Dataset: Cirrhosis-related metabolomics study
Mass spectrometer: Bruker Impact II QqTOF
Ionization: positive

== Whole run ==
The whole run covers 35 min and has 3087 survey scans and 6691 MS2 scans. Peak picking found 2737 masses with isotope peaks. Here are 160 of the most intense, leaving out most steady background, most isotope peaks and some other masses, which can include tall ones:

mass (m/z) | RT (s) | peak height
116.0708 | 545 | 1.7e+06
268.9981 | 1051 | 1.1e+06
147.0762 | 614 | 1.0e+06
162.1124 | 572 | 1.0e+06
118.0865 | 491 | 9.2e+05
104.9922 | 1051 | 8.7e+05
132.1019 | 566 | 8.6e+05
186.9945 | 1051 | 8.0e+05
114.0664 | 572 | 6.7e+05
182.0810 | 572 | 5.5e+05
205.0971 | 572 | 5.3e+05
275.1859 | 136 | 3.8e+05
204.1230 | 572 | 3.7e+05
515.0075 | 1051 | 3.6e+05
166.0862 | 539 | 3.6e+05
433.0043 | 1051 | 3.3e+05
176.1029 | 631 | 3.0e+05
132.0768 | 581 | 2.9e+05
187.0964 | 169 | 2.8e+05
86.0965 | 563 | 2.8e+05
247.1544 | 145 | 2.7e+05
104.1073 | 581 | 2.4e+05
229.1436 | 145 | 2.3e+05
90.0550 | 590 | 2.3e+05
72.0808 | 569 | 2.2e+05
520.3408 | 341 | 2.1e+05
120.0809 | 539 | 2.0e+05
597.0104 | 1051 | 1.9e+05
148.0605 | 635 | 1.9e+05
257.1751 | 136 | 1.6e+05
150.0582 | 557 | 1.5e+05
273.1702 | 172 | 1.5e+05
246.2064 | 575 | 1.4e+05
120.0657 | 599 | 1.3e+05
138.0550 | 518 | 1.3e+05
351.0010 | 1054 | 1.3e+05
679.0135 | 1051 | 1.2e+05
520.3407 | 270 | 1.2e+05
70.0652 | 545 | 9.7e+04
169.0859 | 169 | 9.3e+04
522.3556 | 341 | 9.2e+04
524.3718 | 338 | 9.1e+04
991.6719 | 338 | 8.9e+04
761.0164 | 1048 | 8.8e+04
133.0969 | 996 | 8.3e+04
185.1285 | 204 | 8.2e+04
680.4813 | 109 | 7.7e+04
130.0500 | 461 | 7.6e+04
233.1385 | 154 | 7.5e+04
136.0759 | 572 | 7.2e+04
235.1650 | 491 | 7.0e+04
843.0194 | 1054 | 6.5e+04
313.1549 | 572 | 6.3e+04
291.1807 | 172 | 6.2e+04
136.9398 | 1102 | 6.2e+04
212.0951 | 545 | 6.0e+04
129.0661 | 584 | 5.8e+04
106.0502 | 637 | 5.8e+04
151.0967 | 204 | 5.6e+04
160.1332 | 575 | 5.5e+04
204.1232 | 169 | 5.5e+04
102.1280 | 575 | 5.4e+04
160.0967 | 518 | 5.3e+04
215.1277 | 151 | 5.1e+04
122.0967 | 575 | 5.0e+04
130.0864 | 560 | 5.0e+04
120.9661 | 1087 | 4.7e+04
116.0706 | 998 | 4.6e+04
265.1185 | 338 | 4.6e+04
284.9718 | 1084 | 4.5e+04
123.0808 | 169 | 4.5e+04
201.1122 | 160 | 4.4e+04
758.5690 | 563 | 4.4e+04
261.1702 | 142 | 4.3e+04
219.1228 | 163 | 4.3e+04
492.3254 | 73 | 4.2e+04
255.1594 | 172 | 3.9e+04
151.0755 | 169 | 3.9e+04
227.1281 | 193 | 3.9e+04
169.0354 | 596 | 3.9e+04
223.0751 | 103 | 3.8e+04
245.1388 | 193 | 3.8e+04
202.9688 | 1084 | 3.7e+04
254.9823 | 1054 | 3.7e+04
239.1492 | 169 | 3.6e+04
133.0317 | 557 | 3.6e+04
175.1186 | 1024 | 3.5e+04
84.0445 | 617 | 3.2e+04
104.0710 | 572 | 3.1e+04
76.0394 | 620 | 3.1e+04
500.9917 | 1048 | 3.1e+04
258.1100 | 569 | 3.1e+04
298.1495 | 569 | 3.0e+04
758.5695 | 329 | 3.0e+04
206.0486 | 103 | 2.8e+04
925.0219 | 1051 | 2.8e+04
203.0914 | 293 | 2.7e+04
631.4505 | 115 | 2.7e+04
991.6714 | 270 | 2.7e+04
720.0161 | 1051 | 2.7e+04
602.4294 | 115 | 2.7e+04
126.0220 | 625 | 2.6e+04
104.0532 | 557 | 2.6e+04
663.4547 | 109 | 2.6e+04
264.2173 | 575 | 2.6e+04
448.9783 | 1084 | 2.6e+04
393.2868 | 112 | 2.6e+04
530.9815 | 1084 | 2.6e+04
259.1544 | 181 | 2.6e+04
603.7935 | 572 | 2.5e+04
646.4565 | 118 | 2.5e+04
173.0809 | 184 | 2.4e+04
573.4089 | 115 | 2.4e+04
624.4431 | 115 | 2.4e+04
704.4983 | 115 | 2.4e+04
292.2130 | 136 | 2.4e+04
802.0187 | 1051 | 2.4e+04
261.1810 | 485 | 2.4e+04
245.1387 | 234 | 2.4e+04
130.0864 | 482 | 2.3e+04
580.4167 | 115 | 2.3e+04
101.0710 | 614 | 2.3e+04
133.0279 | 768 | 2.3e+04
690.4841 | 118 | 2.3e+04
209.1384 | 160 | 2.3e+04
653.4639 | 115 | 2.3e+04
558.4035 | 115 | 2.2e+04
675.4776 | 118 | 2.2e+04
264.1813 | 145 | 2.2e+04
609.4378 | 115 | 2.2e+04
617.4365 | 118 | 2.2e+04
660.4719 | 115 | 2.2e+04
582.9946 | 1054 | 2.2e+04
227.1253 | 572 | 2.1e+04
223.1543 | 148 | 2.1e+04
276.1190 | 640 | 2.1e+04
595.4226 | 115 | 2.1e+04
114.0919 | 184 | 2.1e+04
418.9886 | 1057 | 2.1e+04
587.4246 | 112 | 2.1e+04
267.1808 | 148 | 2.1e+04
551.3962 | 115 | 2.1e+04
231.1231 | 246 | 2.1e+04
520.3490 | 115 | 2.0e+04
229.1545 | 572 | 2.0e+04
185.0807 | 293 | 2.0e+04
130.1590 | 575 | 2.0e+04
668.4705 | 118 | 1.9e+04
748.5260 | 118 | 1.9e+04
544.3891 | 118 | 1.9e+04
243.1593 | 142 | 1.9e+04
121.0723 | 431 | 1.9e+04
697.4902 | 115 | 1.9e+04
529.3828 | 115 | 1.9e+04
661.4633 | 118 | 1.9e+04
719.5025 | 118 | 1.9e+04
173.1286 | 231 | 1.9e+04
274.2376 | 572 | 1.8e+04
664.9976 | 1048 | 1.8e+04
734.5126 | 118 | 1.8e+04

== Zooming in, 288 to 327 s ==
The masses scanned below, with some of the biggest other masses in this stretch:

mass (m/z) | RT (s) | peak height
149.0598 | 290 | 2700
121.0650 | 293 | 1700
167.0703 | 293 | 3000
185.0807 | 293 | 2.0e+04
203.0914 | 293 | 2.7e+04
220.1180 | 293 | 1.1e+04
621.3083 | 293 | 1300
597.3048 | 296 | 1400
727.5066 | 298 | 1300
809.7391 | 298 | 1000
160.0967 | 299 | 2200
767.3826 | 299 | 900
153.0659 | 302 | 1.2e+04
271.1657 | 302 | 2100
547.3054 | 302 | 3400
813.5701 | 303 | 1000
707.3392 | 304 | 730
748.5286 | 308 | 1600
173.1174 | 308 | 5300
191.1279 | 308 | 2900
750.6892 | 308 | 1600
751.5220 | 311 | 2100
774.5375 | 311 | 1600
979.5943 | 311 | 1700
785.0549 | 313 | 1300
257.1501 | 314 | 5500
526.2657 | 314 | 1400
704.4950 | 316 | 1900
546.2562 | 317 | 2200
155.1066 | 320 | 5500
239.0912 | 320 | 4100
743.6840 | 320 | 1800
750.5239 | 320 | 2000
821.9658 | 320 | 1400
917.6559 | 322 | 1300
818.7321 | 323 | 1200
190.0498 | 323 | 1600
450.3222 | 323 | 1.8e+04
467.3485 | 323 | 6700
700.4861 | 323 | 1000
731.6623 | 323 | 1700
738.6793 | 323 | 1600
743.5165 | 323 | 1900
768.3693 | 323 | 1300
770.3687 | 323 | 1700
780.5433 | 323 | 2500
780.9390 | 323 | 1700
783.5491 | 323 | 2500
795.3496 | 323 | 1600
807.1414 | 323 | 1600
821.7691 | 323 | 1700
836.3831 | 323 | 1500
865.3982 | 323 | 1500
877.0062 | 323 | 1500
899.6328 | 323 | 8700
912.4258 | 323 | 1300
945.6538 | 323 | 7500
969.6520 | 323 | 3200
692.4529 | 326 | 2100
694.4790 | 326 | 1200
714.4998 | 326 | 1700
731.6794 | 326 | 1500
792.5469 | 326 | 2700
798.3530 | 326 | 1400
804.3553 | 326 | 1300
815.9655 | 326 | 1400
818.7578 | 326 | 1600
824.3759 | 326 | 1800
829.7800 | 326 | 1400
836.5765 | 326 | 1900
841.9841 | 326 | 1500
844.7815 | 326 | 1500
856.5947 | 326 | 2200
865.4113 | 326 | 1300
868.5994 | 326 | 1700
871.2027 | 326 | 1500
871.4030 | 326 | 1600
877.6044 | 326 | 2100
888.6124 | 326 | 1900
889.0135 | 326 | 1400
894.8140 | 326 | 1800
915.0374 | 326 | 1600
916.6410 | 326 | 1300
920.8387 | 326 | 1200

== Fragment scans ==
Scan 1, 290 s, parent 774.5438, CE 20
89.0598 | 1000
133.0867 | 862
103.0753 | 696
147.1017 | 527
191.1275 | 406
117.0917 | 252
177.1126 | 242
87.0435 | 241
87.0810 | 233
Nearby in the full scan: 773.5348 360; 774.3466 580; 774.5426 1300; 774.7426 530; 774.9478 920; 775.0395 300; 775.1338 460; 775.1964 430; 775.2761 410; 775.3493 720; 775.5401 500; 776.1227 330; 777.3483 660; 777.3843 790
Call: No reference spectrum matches. No formula scored well. Low-mass fragments fit 89.0598 C4H9O2+, 87.0435 C4H7O2+. Possible markers: 89.0598 (polyethylene glycol unit). The spectrum may be mixed.

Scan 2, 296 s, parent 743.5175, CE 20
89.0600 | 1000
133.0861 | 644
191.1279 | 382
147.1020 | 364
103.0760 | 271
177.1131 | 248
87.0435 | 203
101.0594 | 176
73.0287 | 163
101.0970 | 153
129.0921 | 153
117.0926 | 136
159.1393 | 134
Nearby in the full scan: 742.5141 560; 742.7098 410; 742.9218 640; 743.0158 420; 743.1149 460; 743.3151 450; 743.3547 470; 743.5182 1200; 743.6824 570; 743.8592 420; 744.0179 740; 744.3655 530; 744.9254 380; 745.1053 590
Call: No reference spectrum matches. Formula candidates: C37H75O14+, score 0.09. Low-mass fragments fit 159.1393 C9H19O2+, 129.0921 C7H13O2+, 101.0970 C6H13O+, 89.0600 C4H9O2+, 87.0435 C4H7O2+, 73.0287 C3H5O2+. Possible markers: 89.0600 (polyethylene glycol unit). The spectrum may be mixed.

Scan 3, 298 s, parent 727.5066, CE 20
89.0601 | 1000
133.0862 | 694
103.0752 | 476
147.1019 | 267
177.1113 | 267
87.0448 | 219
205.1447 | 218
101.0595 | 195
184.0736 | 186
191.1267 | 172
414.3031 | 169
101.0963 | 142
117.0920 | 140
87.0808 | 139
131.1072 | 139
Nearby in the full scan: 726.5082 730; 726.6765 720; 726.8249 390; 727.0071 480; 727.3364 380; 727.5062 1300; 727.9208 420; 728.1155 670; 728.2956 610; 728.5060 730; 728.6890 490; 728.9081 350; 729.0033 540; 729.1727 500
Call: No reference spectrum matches. No formula scored well. Low-mass fragments fit 117.0920 C6H13O2+, 89.0601 C4H9O2+, 87.0448 C4H7O2+. Possible markers: 89.0601 (polyethylene glycol unit). The spectrum may be mixed.

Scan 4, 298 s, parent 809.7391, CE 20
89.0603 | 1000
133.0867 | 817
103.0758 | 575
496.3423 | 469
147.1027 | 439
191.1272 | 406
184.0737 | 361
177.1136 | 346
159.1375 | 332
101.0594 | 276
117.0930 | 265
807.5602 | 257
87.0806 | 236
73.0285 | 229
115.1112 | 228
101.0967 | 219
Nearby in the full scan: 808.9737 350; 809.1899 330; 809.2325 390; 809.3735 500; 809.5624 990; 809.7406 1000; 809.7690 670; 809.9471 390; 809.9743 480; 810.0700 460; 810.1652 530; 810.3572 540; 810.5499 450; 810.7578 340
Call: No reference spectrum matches. No formula scored well. Low-mass fragments fit 147.1027 C7H15O3+, 89.0603 C4H9O2+, 73.0285 C3H5O2+. Possible markers: 89.0603 (polyethylene glycol unit). The spectrum may be mixed.

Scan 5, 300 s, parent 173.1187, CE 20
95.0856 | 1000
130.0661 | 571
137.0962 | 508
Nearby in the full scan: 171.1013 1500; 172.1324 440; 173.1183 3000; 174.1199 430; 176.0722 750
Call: Tentative composition C9H17O3+. Another ion of the same compound would help confirm this.
Annotated peaks:
m/z 95.0856 C7H11+
m/z 137.0962 C9H13O+

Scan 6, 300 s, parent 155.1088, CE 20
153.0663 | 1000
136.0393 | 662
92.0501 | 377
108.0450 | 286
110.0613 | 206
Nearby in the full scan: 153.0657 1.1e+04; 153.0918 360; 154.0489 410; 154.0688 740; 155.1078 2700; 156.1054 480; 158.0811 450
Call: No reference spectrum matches. No formula scored well.

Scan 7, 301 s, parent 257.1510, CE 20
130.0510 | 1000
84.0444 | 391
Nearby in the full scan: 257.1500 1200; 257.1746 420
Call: C12H21N2O4+; most likely C12H20N2O4 as [M+H]+. No structure assigned. Likely class: Carboxylic acids and derivatives. This scan alone may not settle the call.
Annotated peaks:
m/z 84.0444 C4H6NO+
m/z 130.0510 C5H8NO3+

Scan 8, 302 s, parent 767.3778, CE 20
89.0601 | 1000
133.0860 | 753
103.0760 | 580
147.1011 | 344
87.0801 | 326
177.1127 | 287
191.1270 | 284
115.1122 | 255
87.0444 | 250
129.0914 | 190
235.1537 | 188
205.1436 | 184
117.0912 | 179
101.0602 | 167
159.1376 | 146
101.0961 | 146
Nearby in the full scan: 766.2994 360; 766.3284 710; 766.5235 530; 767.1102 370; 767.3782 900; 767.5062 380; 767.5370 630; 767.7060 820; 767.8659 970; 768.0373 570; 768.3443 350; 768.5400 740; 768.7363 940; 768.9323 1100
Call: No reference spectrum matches. No formula scored well. Low-mass fragments fit 89.0601 C4H9O2+, 87.0444 C4H7O2+. Possible markers: 89.0601 (polyethylene glycol unit). The spectrum may be mixed.

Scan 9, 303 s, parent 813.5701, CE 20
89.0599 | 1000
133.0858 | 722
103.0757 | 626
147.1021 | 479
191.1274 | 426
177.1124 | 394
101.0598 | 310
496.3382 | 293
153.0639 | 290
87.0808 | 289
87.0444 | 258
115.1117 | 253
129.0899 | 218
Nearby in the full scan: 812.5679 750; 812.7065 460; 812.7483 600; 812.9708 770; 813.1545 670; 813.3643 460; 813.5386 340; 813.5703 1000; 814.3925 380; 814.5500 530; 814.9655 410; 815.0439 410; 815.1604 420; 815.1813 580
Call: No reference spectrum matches. No formula scored well. Low-mass fragments fit 89.0599 C4H9O2+, 87.0444 C4H7O2+. Possible markers: 89.0599 (polyethylene glycol unit). The spectrum may be mixed.

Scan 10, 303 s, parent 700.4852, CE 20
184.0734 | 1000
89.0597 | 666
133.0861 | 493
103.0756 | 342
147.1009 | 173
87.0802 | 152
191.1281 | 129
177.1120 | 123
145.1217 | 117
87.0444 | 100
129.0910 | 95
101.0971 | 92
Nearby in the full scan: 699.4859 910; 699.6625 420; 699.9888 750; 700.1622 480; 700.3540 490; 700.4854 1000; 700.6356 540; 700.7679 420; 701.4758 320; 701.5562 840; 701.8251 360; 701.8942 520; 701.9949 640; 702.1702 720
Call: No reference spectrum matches. Formula candidates: C36H72NNaO8P+, score 0.11. Low-mass fragments fit 101.0971 C6H13O+, 89.0597 C4H9O2+, 87.0444 C4H7O2+. Possible markers: 89.0597 (polyethylene glycol unit). The spectrum may be mixed.

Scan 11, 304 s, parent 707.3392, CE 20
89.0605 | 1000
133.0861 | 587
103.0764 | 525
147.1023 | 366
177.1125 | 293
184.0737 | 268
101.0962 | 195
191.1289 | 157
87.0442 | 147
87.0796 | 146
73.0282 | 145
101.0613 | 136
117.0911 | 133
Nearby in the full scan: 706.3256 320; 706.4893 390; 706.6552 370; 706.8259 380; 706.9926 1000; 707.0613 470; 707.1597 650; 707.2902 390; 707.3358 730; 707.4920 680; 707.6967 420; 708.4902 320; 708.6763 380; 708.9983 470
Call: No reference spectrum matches. Formula candidates: C38H52NaO11+, score 0.10. Low-mass fragments fit 103.0764 C5H11O2+, 89.0605 C4H9O2+, 87.0442 C4H7O2+, 73.0282 C3H5O2+. Possible markers: 89.0605 (polyethylene glycol unit). The spectrum may be mixed.

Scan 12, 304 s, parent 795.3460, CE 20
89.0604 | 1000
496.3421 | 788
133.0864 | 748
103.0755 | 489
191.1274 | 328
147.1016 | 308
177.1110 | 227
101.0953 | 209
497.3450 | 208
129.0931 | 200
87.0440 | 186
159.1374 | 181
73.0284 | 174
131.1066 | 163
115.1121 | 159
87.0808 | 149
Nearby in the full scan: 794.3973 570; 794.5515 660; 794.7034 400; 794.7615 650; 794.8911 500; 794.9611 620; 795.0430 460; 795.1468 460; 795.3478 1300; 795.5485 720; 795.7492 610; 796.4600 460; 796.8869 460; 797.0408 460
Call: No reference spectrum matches. No formula scored well. Low-mass fragments fit 89.0604 C4H9O2+, 87.0440 C4H7O2+, 73.0284 C3H5O2+. Possible markers: 89.0604 (polyethylene glycol unit). The spectrum may be mixed.

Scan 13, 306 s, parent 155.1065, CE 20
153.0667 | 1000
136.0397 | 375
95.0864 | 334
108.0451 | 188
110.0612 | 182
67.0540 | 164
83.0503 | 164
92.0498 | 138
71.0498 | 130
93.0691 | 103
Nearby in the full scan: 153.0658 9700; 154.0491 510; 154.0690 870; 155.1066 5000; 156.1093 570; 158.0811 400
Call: Ion formula C9H15O2+; adduct and structure open. May be an in-source fragment. Much of the strong signal is not assigned to this ion.

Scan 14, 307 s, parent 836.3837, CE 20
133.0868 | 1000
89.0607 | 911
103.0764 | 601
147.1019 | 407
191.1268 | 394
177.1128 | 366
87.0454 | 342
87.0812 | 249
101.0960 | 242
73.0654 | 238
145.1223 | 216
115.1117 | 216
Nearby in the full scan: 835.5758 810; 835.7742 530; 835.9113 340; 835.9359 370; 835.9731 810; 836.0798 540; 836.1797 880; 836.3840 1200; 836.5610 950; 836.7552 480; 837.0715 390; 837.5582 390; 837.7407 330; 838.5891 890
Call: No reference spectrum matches. No formula scored well. Low-mass fragments fit 103.0764 C5H11O2+, 89.0607 C4H9O2+, 87.0454 C4H7O2+. Possible markers: 89.0607 (polyethylene glycol unit). The spectrum may be mixed.

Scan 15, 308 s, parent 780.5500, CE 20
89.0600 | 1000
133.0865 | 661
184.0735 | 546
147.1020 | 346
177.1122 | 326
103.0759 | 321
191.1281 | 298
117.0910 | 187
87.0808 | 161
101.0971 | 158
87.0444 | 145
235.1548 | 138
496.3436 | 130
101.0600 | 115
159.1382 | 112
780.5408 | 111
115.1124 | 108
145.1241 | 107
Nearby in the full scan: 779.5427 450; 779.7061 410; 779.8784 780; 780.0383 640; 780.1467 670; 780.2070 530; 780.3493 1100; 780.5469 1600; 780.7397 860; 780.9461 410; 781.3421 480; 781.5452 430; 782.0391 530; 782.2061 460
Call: Tentative composition C44H79NO8P+. This scan alone may not settle the call. The spectrum may be mixed.
Annotated peaks:
m/z 87.0444 C4H7O2+
m/z 87.0808 C5H11O+
m/z 101.0600 C5H9O2+
m/z 101.0971 C6H13O+
m/z 103.0759 C5H11O2+
m/z 115.1124 C7H15O+
m/z 117.0910 C6H13O2+
m/z 147.1020 C7H15O3+
m/z 159.1382 C9H19O2+
m/z 184.0735 C5H15NO4P+
m/z 191.1281 C9H19O4+
m/z 235.1548 C11H23O5+
m/z 496.3436 C24H51NO7P+

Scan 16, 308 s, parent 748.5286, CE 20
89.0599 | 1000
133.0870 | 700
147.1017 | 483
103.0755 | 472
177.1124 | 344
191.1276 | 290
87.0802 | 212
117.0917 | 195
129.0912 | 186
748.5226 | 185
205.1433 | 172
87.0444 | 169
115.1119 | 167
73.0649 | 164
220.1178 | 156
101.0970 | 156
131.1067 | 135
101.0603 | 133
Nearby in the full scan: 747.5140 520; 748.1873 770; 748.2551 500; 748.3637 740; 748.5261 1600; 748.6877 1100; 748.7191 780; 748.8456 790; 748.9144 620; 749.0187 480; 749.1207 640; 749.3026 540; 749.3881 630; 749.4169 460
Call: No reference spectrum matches. No formula scored well. Low-mass fragments fit 133.0870 C6H13O3+, 101.0970 C6H13O+, 89.0599 C4H9O2+, 87.0444 C4H7O2+. Possible markers: 133.0870 (polyethylene glycol unit), 89.0599 (polyethylene glycol unit). The spectrum may be mixed.

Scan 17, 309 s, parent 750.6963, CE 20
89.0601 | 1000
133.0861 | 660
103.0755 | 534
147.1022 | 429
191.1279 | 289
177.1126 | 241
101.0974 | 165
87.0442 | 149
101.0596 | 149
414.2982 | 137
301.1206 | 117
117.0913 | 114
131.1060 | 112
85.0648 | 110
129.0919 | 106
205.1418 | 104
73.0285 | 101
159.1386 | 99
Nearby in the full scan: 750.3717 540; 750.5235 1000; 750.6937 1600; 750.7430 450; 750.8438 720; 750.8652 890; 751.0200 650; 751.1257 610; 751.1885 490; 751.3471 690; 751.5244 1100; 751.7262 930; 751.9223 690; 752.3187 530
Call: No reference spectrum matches. No formula scored well. Low-mass fragments fit 129.0919 C7H13O2+, 101.0974 C6H13O+, 89.0601 C4H9O2+, 87.0442 C4H7O2+, 73.0285 C3H5O2+. Possible markers: 89.0601 (polyethylene glycol unit). The spectrum may be mixed.

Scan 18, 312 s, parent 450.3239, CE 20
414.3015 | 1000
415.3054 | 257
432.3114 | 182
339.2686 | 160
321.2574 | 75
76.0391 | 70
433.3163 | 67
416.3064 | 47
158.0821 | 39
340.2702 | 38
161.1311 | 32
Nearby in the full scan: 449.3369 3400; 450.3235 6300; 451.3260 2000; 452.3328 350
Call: C26H43NO5, seen as [M+H]+. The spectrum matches Glycoursodeoxycholic acid, C1CC2(C)C(CC1O)CC(O)C1C2CCC2(C)C(C(C)CCC(=O)NCC(=O)O)CCC12 (MSI level 2). Could also be Glycohyodeoxycholic acid (CC(CCC(=O)NCC(=O)O)C1CCC2C3CC(O)C4CC(O)CCC4(C)C3CCC12C). (Lipids and lipid-like molecules / Steroids and steroid derivatives).
Annotated peaks:
m/z 76.0391 C2H6NO2+
m/z 158.0821 C7H12NO3+
m/z 321.2574 C24H33+
m/z 339.2686 C24H35O+
m/z 414.3015 C26H40NO3+
m/z 432.3114 C26H42NO4+

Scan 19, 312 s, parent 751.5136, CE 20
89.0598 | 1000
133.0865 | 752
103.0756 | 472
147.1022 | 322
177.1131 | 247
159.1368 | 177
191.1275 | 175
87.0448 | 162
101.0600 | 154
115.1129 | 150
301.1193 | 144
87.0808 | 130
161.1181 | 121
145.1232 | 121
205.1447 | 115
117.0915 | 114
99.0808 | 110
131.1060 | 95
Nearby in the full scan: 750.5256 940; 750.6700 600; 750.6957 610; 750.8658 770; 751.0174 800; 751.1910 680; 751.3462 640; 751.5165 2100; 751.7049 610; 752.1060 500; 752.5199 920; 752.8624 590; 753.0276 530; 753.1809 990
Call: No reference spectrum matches. No formula scored well. Low-mass fragments fit 115.1129 C7H15O+, 89.0598 C4H9O2+, 87.0448 C4H7O2+. Possible markers: 89.0598 (polyethylene glycol unit). The spectrum may be mixed.

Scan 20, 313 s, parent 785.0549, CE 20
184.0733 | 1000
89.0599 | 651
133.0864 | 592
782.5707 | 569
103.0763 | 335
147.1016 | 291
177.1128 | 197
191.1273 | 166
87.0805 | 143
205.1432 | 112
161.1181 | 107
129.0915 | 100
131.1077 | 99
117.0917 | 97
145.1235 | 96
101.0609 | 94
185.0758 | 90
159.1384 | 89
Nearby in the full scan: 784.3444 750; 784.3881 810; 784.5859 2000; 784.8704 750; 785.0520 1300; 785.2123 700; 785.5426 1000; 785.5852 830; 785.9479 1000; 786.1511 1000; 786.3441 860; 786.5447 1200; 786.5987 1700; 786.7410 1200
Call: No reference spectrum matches. No formula scored well. Low-mass fragments fit 145.1235 C8H17O2+, 131.1077 C7H15O2+, 103.0763 C5H11O2+, 101.0609 C5H9O2+, 89.0599 C4H9O2+. Possible markers: 89.0599 (polyethylene glycol unit). The spectrum may be mixed.

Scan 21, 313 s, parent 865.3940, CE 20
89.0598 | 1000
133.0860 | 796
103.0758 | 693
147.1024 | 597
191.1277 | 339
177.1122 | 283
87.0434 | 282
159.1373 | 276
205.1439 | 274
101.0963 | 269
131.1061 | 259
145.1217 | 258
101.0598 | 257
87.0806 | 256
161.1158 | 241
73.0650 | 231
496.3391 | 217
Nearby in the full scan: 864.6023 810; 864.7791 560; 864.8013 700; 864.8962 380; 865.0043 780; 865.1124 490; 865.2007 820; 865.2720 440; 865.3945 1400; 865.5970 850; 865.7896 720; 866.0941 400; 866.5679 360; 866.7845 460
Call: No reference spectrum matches. No formula scored well. Low-mass fragments fit 89.0598 C4H9O2+, 87.0434 C4H7O2+. Possible markers: 89.0598 (polyethylene glycol unit). The spectrum may be mixed.

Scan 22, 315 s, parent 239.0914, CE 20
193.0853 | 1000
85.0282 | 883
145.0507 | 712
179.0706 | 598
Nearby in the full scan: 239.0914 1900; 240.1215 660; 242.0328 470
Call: C12H15O5+; most likely C12H14O5 as [M+H]+. No structure assigned.
Ranked candidates for C12H14O5 [M+H]+:
0.22 3-(4-methoxyphenyl)pentanedioic acid, COc1ccc(C(CC(=O)O)CC(=O)O)cc1
0.11 CCCc1cc2c(c(=O)o1)C(=O)C(O)C(C)O2
0.05 COc1cc2c(cc1CCC(=O)O)OCCO2
0.62 something else
Annotated peaks:
m/z 85.0282 C4H5O2+
m/z 145.0507 C6H9O4+
m/z 179.0706 C10H11O3+
m/z 193.0853 C11H13O3+

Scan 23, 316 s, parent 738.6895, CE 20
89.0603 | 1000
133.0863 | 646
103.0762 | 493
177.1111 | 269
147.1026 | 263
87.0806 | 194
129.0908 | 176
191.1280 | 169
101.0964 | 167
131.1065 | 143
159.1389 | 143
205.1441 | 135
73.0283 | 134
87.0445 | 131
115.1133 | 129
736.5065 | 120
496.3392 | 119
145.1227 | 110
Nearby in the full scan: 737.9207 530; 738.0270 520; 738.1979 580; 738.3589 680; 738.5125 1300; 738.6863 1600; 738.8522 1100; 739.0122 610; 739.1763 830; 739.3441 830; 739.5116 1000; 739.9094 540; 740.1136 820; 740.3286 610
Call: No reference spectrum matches. No formula scored well. Low-mass fragments fit 147.1026 C7H15O3+, 115.1133 C7H15O+, 89.0603 C4H9O2+, 87.0445 C4H7O2+, 73.0283 C3H5O2+. Possible markers: 89.0603 (polyethylene glycol unit). The spectrum may be mixed.

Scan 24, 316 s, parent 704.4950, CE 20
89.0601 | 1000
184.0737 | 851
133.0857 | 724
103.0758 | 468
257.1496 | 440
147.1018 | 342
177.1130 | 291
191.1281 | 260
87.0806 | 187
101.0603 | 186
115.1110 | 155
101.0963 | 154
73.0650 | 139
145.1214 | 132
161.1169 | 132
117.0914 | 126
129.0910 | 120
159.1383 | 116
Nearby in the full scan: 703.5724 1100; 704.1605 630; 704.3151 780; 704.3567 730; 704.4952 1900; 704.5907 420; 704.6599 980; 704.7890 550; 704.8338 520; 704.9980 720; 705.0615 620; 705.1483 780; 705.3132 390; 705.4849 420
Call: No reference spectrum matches. No formula scored well. Low-mass fragments fit 89.0601 C4H9O2+. Possible markers: 89.0601 (polyethylene glycol unit). The spectrum may be mixed.

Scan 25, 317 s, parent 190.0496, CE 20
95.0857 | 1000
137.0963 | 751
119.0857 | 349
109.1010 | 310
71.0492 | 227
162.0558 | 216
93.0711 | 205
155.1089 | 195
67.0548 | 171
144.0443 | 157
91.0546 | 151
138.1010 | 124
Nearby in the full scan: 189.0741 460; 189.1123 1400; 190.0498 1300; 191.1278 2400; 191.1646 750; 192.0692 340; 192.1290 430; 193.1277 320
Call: Ion formula C10H8NO3+; adduct and structure open. This scan alone may not settle the call. Much of the strong signal is not assigned to this ion.

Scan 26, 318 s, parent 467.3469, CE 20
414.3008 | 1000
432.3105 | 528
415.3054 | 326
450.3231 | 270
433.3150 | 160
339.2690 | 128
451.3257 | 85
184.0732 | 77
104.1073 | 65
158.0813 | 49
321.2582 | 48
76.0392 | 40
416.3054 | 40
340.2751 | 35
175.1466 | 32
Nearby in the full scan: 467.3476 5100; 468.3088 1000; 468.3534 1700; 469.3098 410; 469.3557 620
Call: Appears at about the same time as scan 18, and together they fit one molecule, C26H43NO5, as [M+H]+ there and [M+NH4]+ here. So this ion is probably C26H47N2O5+.
Ranked candidates for C26H43NO5 [M+NH4]+:
0.10 Glycohyodeoxycholic acid, CC(CCC(=O)NCC(=O)O)C1CCC2C3CC(O)C4CC(O)CCC4(C)C3CCC12C
0.09 Glycoursodeoxycholic acid, CC(CCC(=O)NCC(=O)O)C1CCC2C3C(O)CC4CC(O)CCC4(C)C3CCC12C
0.07 glycodeoxycholic acid, CC(CCC(=O)NCC(=O)O)C1CCC2C3CCC4CC(O)CCC4(C)C3CC(O)C12C
0.74 something else
Annotated peaks:
m/z 104.1073 C5H14NO+
m/z 158.0813 C7H12NO3+
m/z 321.2582 C24H33+
m/z 339.2690 C24H35O+
m/z 414.3008 C26H40NO3+
m/z 432.3105 C26H42NO4+
m/z 450.3231 C26H44NO5+

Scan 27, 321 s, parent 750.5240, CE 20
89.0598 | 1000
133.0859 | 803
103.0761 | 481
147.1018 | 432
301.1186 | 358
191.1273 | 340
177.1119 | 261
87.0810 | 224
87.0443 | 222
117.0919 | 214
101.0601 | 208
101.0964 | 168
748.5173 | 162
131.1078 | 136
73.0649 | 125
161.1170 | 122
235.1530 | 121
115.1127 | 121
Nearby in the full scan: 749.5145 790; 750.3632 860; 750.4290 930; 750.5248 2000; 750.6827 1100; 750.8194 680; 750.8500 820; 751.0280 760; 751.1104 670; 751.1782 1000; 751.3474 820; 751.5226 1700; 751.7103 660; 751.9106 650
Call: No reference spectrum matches. Formula candidates: C39H77NO10P+, score 0.15. Low-mass fragments fit 131.1078 C7H15O2+, 117.0919 C6H13O2+, 115.1127 C7H15O+, 89.0598 C4H9O2+, 87.0443 C4H7O2+. Possible markers: 89.0598 (polyethylene glycol unit). The spectrum may be mixed.

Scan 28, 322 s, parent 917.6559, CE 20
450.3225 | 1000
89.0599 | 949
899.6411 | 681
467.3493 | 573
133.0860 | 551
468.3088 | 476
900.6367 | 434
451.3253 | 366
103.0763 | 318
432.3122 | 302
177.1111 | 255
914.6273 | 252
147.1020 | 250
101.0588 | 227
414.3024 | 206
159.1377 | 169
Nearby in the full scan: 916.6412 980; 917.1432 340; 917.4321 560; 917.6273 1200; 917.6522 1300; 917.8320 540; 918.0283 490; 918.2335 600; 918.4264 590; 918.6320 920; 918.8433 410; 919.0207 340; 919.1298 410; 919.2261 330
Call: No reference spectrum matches. No formula scored well. Low-mass fragments fit 103.0763 C5H11O2+, 89.0599 C4H9O2+. Possible markers: 89.0599 (polyethylene glycol unit). The spectrum may be mixed.

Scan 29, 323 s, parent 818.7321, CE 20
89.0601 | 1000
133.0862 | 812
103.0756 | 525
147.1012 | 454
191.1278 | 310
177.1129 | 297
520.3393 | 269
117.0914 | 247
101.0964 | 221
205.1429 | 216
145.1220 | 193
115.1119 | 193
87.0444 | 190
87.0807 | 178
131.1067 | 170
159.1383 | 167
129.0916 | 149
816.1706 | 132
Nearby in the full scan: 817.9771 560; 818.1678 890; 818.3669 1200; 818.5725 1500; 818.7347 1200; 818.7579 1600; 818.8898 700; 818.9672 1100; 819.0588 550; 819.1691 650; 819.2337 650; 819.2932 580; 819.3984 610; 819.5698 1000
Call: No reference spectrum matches. No formula scored well. Low-mass fragments fit 89.0601 C4H9O2+, 87.0444 C4H7O2+. Possible markers: 89.0601 (polyethylene glycol unit). The spectrum may be mixed.

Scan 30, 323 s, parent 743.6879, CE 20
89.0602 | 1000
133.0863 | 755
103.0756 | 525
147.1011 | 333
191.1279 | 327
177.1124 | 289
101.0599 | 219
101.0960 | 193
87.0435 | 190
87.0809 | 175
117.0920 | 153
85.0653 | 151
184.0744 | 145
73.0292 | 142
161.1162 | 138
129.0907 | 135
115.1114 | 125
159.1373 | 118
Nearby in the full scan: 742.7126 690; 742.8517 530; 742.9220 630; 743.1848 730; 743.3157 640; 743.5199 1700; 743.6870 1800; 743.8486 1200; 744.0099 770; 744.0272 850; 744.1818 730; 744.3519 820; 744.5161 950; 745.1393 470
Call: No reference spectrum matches. No formula scored well. Low-mass fragments fit 117.0920 C6H13O2+, 89.0602 C4H9O2+, 87.0435 C4H7O2+, 73.0292 C3H5O2+. Possible markers: 89.0602 (polyethylene glycol unit). The spectrum may be mixed.

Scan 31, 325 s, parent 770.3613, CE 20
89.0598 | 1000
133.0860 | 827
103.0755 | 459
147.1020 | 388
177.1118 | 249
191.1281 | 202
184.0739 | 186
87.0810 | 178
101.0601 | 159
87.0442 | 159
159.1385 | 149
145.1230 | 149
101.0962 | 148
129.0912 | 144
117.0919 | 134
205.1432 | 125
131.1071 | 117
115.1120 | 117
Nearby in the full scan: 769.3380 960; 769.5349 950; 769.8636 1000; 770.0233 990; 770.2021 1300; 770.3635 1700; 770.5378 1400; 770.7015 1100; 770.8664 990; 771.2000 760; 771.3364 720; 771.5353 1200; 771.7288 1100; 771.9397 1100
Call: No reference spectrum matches. No formula scored well. Low-mass fragments fit 117.0919 C6H13O2+, 89.0598 C4H9O2+, 87.0442 C4H7O2+. Possible markers: 89.0598 (polyethylene glycol unit). The spectrum may be mixed.

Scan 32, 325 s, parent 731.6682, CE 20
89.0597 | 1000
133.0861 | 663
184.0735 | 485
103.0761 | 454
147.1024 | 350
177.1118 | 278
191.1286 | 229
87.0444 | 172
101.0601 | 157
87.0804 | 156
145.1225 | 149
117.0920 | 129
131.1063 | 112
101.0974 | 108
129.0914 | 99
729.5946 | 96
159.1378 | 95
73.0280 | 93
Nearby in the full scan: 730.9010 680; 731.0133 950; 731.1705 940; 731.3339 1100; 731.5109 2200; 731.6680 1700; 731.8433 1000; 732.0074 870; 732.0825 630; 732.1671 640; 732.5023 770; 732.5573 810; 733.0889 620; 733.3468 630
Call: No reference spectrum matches. No formula scored well. Low-mass fragments fit 117.0920 C6H13O2+, 101.0974 C6H13O+, 89.0597 C4H9O2+, 87.0444 C4H7O2+, 73.0280 C3H5O2+. Possible markers: 89.0597 (polyethylene glycol unit). The spectrum may be mixed.

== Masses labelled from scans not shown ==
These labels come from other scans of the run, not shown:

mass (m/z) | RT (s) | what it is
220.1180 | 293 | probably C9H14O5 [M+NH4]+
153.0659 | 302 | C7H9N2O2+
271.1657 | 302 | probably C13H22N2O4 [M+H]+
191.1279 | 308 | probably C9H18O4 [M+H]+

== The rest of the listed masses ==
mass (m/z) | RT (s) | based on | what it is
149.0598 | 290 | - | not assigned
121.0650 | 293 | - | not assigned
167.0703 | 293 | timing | probably [M+H-2H2O]+ of the molecule that gives 220.1180 (C9H14O5)
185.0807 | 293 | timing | probably [M+H-H2O]+ of the molecule that gives 220.1180 (C9H14O5)
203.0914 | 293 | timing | probably [M+H]+ of the molecule that gives 220.1180 (C9H14O5)
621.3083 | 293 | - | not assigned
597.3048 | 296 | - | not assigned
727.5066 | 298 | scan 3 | not assigned
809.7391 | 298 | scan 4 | not assigned
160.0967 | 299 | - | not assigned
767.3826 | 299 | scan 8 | not assigned
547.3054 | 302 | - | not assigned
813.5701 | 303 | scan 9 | not assigned
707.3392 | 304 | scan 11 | not assigned
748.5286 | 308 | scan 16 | not assigned
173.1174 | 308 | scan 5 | tentatively C9H17O3+
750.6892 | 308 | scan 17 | not assigned
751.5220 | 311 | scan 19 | not assigned
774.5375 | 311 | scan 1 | not assigned
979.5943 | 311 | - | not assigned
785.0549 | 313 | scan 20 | not assigned
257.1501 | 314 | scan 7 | probably C12H20N2O4 [M+H]+
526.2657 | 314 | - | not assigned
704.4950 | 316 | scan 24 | not assigned
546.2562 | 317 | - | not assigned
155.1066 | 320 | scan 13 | probably C9H15O2+ (the spectrum may be mixed)
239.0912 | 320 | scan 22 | probably C12H14O5 [M+H]+
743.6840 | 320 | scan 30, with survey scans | probably an isotope peak of 743.3510
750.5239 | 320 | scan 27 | not assigned
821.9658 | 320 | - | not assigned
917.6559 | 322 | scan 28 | not assigned
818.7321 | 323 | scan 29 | not assigned
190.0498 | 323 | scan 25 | probably C10H8NO3+ (the spectrum may be mixed)
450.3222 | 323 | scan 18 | putatively Glycoursodeoxycholic acid or an isomer, C26H43NO5 [M+H]+
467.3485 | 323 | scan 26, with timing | probably [M+NH4]+ of the molecule that gives 450.3222 (putatively Glycoursodeoxycholic acid or an isomer)
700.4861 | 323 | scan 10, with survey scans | probably an isotope peak of 699.4763
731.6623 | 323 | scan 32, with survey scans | probably an isotope peak of 731.3360
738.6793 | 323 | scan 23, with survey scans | probably an isotope peak of 738.3527
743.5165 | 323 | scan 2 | not assigned
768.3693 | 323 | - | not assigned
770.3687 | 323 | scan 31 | not assigned
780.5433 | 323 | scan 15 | tentatively C44H79NO8P+ (the spectrum may be mixed)
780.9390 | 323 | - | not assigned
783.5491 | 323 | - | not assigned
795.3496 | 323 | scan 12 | not assigned
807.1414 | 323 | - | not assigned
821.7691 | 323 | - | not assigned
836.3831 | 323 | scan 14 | not assigned
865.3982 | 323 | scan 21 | not assigned
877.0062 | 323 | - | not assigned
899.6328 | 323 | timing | probably [2M+H]+ of the molecule that gives 450.3222 (putatively Glycoursodeoxycholic acid or an isomer)
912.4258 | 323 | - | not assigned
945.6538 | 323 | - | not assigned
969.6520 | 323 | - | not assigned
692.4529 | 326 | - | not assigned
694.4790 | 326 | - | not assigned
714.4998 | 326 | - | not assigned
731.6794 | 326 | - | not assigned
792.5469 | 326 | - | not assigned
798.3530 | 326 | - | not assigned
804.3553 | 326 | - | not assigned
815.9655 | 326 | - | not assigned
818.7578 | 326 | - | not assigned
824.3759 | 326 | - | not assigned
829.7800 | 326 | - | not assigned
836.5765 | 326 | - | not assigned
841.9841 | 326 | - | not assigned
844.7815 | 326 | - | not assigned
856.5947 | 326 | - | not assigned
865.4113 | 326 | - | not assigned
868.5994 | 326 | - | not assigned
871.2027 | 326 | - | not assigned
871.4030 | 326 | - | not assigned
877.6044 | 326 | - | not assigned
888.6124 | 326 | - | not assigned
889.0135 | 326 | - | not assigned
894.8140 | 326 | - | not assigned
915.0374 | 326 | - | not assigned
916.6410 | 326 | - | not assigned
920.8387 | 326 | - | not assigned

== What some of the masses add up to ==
- At 293 s, 4 masses probably come from one molecule, C9H14O5: 220.1180 [M+NH4]+, 203.0914 [M+H]+, 185.0807 [M+H-H2O]+ and 167.0703 [M+H-2H2O]+.
- At 323 s, 3 masses probably come from one molecule, putatively Glycoursodeoxycholic acid or an isomer (C26H43NO5): 450.3222 [M+H]+, 467.3485 [M+NH4]+ and 899.6328 [2M+H]+.